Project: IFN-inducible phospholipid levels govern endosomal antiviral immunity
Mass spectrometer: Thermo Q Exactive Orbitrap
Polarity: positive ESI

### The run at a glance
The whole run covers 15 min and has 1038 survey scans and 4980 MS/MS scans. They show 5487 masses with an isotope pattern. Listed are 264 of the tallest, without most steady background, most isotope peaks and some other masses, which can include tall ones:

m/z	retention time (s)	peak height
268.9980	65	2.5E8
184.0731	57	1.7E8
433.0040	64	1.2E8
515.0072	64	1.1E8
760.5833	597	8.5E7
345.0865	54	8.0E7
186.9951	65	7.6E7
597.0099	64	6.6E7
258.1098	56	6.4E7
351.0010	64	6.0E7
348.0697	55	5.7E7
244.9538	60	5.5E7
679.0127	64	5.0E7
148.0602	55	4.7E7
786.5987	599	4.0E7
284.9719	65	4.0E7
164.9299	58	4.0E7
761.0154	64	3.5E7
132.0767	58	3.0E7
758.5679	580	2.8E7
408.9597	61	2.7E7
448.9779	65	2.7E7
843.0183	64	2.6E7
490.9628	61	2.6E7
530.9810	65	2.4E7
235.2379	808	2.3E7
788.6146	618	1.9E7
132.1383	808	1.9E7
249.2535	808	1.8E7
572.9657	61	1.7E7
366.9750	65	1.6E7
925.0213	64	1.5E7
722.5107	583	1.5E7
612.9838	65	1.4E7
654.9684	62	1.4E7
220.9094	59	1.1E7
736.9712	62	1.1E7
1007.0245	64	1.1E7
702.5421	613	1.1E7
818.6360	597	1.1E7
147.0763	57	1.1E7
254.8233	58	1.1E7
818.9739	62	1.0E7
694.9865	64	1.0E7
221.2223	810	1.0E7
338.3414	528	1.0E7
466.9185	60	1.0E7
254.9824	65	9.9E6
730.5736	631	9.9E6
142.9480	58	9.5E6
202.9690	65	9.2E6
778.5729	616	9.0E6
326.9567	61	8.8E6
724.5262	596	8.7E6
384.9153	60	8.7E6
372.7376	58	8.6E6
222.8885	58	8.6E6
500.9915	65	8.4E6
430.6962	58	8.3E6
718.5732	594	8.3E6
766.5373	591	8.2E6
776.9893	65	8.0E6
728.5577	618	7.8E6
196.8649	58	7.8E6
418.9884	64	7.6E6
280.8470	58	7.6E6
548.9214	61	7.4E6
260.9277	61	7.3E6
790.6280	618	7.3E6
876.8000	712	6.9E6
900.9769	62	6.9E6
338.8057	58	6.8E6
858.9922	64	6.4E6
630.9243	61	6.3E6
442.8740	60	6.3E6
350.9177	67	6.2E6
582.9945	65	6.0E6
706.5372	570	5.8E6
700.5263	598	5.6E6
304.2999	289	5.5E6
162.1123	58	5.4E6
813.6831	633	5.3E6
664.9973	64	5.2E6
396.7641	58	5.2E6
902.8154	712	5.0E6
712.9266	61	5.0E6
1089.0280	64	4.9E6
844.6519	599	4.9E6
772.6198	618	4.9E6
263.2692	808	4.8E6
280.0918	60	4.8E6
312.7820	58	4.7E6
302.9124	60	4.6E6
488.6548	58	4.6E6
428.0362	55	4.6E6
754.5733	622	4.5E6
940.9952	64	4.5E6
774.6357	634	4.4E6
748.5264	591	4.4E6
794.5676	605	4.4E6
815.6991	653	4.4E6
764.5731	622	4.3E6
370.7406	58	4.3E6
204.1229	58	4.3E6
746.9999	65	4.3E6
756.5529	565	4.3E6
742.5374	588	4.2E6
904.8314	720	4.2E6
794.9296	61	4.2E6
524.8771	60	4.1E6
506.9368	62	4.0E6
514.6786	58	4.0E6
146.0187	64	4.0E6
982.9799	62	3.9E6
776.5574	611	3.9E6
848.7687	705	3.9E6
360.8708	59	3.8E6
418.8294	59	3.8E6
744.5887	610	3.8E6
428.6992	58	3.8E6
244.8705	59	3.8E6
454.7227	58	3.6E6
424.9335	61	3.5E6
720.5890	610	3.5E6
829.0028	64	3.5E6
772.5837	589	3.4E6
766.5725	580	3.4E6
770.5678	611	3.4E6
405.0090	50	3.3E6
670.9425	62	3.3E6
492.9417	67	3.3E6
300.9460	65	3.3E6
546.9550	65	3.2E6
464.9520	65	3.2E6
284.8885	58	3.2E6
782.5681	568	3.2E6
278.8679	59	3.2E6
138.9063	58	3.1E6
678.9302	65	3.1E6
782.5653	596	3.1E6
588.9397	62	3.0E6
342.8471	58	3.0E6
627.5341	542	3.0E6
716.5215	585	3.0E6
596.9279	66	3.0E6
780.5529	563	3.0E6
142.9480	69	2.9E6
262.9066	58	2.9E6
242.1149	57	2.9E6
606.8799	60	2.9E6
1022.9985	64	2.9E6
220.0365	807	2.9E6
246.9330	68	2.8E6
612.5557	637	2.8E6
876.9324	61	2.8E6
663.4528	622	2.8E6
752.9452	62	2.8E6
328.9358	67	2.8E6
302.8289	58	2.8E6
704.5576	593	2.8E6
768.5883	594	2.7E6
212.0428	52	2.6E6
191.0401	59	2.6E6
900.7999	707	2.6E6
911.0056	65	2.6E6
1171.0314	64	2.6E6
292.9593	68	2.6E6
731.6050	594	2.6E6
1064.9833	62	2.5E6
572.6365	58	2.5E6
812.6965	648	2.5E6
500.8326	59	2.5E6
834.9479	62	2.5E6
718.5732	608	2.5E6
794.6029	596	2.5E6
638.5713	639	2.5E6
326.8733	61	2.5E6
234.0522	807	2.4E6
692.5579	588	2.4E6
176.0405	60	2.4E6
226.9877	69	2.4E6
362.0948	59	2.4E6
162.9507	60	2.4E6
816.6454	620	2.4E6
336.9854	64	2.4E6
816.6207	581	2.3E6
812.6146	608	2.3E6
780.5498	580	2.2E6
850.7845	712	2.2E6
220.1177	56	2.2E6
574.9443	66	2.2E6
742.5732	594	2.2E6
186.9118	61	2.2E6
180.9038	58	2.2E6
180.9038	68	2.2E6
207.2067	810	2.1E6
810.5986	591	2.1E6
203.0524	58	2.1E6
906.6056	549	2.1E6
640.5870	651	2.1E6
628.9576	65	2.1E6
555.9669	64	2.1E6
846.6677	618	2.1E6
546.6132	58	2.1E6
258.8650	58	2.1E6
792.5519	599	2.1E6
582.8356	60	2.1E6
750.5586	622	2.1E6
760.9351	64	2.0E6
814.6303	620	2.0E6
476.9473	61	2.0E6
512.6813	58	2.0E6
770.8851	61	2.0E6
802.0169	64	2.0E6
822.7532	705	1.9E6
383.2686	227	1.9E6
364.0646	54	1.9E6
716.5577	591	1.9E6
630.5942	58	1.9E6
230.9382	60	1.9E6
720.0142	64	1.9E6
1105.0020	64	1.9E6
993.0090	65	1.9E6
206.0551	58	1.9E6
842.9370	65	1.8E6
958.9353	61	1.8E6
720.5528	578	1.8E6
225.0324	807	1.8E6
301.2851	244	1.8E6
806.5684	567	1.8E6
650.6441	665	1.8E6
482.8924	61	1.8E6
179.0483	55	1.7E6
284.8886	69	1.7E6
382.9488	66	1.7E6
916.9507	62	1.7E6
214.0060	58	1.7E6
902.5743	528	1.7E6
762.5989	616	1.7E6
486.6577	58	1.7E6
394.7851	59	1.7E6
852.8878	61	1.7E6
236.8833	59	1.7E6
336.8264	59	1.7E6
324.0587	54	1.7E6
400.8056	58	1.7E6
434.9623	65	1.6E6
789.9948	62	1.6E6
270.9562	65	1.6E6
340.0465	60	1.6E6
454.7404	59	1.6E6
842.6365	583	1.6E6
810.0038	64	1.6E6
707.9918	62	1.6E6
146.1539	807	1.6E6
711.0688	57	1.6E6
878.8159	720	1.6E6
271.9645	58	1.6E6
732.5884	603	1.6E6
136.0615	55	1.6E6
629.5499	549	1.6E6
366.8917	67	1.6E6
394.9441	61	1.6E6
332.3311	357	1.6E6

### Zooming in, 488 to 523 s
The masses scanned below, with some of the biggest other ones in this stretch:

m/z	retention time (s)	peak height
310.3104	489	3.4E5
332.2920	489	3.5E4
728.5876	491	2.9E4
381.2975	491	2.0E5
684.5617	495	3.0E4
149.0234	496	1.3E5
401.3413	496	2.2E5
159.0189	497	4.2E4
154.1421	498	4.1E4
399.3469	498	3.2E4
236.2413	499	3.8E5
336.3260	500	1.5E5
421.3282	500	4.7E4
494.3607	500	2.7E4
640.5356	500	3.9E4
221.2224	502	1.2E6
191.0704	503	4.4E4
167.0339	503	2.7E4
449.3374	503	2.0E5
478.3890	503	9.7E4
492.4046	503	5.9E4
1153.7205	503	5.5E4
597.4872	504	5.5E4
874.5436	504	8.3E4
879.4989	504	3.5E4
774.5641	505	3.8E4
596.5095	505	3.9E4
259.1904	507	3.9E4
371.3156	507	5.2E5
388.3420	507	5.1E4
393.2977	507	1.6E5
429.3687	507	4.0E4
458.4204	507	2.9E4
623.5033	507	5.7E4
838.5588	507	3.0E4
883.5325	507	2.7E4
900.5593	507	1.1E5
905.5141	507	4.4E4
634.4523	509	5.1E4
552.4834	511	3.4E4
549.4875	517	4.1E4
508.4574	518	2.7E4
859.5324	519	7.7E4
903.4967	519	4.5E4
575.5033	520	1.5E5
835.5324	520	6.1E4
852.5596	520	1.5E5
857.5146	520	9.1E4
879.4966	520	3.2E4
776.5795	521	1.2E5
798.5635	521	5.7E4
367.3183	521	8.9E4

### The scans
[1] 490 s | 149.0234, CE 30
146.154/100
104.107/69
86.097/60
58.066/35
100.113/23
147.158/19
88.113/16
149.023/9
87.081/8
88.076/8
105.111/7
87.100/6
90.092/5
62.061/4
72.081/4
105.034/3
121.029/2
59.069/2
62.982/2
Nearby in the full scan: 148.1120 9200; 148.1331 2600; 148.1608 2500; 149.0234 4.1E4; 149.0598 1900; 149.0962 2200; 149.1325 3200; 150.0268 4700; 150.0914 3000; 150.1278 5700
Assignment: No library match. Formula: undetermined.

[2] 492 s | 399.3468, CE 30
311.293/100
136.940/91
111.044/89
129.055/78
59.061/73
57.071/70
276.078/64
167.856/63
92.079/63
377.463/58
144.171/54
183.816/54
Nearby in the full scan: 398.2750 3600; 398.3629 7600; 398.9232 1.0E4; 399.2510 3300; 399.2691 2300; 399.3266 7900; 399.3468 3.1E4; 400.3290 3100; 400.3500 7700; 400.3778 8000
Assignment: Best ion formula, uncertain: C24H47O4+. Much of the strong signal is not assigned to this ion.

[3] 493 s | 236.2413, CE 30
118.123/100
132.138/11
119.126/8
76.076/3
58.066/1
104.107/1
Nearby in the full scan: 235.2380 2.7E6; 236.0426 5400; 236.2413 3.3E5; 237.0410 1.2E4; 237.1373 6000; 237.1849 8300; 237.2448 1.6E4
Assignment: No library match. Formula: undetermined.

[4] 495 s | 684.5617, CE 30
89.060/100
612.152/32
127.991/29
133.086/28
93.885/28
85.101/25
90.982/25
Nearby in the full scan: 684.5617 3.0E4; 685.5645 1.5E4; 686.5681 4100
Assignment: C36H78NO10+; most likely C36H74O10 as [M+NH4]+. No structure assigned.
Annotated peaks:
- m/z 85.101 C6H13+
Ranked candidates for C36H74O10 [M+NH4]+:
- 12% CCCCCCCCCCOCCOCCOCCOCCOCCOCCOCCOCCOCCOCCCCCCCC
- 5% CCCCCCCCCCCCOCCOCCOCCOCCOCCOCCOCCOCCOCCOCCCCCC
- 4% CCCCCCCCCCCCCCCCCCOCCOCCOCCOCCOCCOCCOCCOCCOCCO
- 4% CCCCCCCCCCCCCCCCOCC(C)OCC(C)OCCOCCOCCOCCOCCOCCOCCO
- 75% something else

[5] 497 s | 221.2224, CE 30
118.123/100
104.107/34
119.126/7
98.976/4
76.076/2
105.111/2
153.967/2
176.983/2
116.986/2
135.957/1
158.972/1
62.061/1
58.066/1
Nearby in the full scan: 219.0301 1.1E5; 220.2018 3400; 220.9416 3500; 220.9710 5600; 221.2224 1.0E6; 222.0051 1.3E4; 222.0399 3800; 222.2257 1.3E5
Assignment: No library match. Formula: undetermined. Low-mass fragments fit 118.123 C6H16NO+, 104.107 C5H14NO+. Commonly read as 104.107 (choline), though other structures fit.

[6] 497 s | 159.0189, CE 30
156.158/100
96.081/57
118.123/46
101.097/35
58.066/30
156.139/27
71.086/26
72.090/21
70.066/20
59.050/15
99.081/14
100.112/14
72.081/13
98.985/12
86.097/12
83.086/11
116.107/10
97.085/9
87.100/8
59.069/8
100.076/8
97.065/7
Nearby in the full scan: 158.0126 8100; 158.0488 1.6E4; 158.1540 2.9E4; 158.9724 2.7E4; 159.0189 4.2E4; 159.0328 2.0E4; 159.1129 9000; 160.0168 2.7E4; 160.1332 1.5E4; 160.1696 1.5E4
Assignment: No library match. Formula: undetermined. The spectrum may be mixed.

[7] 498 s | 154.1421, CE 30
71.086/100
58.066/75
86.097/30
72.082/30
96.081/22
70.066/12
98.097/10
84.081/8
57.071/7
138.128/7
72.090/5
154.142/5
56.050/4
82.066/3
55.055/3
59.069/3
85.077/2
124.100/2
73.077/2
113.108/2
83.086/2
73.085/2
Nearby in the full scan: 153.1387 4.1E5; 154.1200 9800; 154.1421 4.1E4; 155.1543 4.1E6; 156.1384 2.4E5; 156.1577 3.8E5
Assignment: Composition C9H17N2+; not identified further. What was isolated is the M+1 isotope of that ion.

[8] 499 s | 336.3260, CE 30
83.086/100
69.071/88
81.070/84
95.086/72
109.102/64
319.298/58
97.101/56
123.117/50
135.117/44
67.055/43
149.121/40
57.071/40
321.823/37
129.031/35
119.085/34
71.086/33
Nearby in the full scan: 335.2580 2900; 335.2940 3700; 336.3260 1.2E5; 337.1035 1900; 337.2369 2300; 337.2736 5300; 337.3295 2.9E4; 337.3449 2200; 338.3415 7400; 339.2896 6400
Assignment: Composition C22H42NO+; not identified further.
Annotated peaks:
- m/z 149.121 C10H15N+•
- m/z 135.117 C10H15+
- m/z 123.117 C9H15+
- m/z 109.102 C8H13+
- m/z 97.101 C7H13+
- m/z 95.086 C7H11+
- m/z 83.086 C6H11+
- m/z 81.070 C6H9+
- m/z 71.086 C5H11+
- m/z 69.071 C5H9+
- m/z 67.055 C5H7+
- m/z 57.071 C4H9+

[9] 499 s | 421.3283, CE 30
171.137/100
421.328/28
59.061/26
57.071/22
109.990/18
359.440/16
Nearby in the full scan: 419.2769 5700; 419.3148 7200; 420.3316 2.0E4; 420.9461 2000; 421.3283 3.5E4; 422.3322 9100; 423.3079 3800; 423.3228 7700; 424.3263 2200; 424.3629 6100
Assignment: Best ion formula, uncertain: C24H46NaO4+. Another ion of the same compound would help confirm this.

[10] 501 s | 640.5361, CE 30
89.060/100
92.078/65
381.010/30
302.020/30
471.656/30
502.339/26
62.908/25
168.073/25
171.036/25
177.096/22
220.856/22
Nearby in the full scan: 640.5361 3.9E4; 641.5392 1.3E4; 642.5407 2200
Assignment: Best ion formula, uncertain: C34H74NO9+. This scan alone may not settle the call. Much of the strong signal is not assigned to this ion.

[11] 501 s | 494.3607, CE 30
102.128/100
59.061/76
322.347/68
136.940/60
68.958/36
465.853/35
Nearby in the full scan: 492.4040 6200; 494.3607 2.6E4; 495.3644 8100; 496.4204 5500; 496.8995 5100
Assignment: Best ion formula, uncertain: C25H53NO6P+. This scan alone may not settle the call. Much of the strong signal is not assigned to this ion.

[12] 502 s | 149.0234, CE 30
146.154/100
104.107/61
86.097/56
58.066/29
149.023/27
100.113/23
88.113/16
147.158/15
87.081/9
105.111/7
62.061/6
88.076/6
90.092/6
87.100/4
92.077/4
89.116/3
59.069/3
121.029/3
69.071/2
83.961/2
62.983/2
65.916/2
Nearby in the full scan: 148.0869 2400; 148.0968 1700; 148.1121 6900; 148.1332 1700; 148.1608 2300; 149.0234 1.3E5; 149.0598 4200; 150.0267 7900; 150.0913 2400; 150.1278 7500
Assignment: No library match. Formula: undetermined.

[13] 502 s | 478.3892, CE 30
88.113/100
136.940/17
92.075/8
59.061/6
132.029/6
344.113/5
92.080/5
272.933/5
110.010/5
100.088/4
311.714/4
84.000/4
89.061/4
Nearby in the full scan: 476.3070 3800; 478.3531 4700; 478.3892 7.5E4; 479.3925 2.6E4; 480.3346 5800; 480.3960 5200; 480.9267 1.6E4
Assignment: Best ion formula, uncertain: C29H52NO4+.
Annotated peaks:
- m/z 132.029 C4H6NO4+
- m/z 88.113 C5H14N+

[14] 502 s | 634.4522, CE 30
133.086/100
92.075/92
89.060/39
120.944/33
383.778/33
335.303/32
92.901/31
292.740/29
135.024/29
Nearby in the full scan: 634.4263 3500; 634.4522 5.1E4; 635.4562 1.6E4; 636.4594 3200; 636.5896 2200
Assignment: [M+NH4]+ of C33H60O10; best candidate, uncertain: Nonoxynol-9, CCCCCCCCCc1ccc(OCCOCCOCCOCCOCCOCCOCCOCCOCCO)cc1. Much of the strong signal is not assigned to this ion.

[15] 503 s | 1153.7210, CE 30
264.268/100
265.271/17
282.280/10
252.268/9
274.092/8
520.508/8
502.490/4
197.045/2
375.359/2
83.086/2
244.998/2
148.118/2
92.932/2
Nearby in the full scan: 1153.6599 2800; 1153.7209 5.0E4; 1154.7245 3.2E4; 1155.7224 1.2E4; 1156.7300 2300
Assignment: Composition C57H105N2O21+; not identified further.

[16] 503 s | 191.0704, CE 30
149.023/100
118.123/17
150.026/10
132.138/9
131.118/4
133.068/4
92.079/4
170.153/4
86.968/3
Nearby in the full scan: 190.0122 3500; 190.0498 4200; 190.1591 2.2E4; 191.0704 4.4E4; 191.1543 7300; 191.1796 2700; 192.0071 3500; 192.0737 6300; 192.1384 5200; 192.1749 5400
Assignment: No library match. Formula: undetermined. Losses from the precursor: C3H6 to 149.023.

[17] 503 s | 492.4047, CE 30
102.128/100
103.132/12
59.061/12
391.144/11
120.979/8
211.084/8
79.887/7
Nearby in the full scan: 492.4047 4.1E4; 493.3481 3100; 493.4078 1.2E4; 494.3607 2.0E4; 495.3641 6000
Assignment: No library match. Candidate ion formulas, none certain: C30H54NO4+, score 0.51. Top candidate: [M+H]+ of C30H53NO4. Low-mass fragments fit 102.128 C6H16N+.

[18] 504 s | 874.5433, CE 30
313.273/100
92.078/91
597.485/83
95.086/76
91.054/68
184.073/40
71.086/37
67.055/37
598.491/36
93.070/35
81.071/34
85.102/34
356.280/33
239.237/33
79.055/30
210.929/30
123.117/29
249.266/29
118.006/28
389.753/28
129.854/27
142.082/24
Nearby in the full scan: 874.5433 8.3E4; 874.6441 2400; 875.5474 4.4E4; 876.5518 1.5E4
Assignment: Composition C45H81NO13P+; not identified further.

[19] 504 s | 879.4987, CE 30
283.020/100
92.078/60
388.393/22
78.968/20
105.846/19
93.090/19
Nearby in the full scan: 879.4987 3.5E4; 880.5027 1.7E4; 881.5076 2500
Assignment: Likely the lipid PI 36:5 (C45H77O13P, [M+Na]+). Much of the strong signal is not assigned to this ion.

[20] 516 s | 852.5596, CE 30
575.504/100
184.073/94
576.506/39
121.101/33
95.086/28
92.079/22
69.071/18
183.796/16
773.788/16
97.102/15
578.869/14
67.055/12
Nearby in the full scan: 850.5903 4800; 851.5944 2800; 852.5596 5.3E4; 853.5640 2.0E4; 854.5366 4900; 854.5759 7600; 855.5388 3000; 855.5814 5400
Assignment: Fragments are those of a phosphatidylinositol. Mass fits PI 34:2, C43H79O13P, as [M+NH4]+. Only the total of carbons and double bonds is known.
Annotated peaks:
- m/z 575.504 C37H67O4+
- m/z 121.101 C9H13+
- m/z 97.102 C7H13+
- m/z 95.086 C7H11+
- m/z 69.071 C5H9+
- m/z 67.055 C5H7+

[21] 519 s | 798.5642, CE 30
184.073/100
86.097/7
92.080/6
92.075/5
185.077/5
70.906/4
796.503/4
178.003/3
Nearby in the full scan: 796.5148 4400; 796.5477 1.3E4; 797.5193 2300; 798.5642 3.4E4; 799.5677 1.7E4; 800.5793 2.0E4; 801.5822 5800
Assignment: Likely the lipid PC 36:4;O (C44H80NO9P, [M+H]+).
Annotated peaks:
- m/z 184.073 C5H15NO4P+
- m/z 86.097 C5H12N+

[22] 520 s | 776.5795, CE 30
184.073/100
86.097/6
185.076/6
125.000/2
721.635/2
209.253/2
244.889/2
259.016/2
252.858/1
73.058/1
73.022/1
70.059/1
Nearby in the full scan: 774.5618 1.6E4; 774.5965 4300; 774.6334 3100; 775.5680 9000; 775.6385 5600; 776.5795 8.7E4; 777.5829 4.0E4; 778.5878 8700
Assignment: Likely the lipid PC 34:1;O (C42H82NO9P, [M+H]+).
Annotated peaks:
- m/z 184.073 C5H15NO4P+
- m/z 86.097 C5H12N+

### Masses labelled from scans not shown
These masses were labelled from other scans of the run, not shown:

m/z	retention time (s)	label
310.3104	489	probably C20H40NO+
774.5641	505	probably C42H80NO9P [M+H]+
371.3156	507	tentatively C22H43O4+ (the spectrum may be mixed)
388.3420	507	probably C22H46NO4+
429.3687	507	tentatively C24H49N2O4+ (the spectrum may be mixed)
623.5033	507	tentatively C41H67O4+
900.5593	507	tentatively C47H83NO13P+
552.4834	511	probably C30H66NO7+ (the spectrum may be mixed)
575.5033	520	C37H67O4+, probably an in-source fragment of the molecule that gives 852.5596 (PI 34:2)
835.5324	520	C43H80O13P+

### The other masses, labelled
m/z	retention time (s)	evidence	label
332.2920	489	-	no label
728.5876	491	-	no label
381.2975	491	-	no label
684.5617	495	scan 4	probably C36H74O10 [M+NH4]+
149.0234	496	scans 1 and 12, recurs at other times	no label (perhaps background, or a peak's tail)
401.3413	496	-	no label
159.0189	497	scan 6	no label
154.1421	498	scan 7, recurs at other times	perhaps an isotope peak of C9H17N2+ (perhaps background, or a peak's tail)
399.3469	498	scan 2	tentatively C24H47O4+ (the spectrum may be mixed)
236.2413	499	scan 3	no label
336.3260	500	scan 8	C22H42NO+
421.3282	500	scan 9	tentatively C24H46NaO4+
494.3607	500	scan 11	tentatively C25H53NO6P+ (the spectrum may be mixed)
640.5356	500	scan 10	tentatively C34H74NO9+ (the spectrum may be mixed)
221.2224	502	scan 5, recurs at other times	no label (perhaps background, or a peak's tail)
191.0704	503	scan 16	no label
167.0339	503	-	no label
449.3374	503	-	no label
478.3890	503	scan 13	tentatively C29H52NO4+
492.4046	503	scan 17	no label
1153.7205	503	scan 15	probably C57H105N2O21+
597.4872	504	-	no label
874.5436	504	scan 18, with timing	probably [M+NH4]+ of the molecule that gives 879.4989 (likely PI 36:5)
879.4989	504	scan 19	likely PI 36:5, C45H77O13P [M+Na]+ (the spectrum may be mixed)
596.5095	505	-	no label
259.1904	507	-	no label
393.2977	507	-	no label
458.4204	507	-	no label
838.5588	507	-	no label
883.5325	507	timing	probably [M+H]+ of the molecule that gives 900.5593 (tentatively C47H79O13P)
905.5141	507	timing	probably [M+Na]+ of the molecule that gives 900.5593 (tentatively C47H79O13P)
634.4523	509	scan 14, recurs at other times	tentatively Nonoxynol-9, C33H60O10 [M+NH4]+ (the spectrum may be mixed), usually a lab contaminant (perhaps background, or a peak's tail)
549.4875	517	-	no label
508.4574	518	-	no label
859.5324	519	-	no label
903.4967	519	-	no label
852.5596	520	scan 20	PI 34:2, C43H79O13P [M+NH4]+
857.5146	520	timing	probably [M+Na]+ of the molecule that gives 852.5596 (PI 34:2)
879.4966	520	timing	probably [M+2Na-H]+ of the molecule that gives 852.5596 (PI 34:2)
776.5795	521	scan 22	likely PC 34:1;O, C42H82NO9P [M+H]+
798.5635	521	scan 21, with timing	likely PC 36:4;O, C44H80NO9P [M+H]+, though it may just be [M+Na]+ of the molecule that gives 776.5795 (likely PC 34:1;O)
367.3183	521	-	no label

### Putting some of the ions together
- At 504 s, 2 masses probably come from one molecule, likely PI 36:5 (C45H77O13P): 879.4989 [M+Na]+ and 874.5436 [M+NH4]+.
- At 507 s, 3 masses probably come from one molecule, C47H79O13P: 900.5593 [M+NH4]+, 883.5325 [M+H]+ and 905.5141 [M+Na]+.
- At 520 s, 4 masses probably come from one molecule, PI 34:2 (C43H79O13P): 852.5596 [M+NH4]+, 857.5146 [M+Na]+, 879.4966 [M+2Na-H]+ and 575.5033 fragment.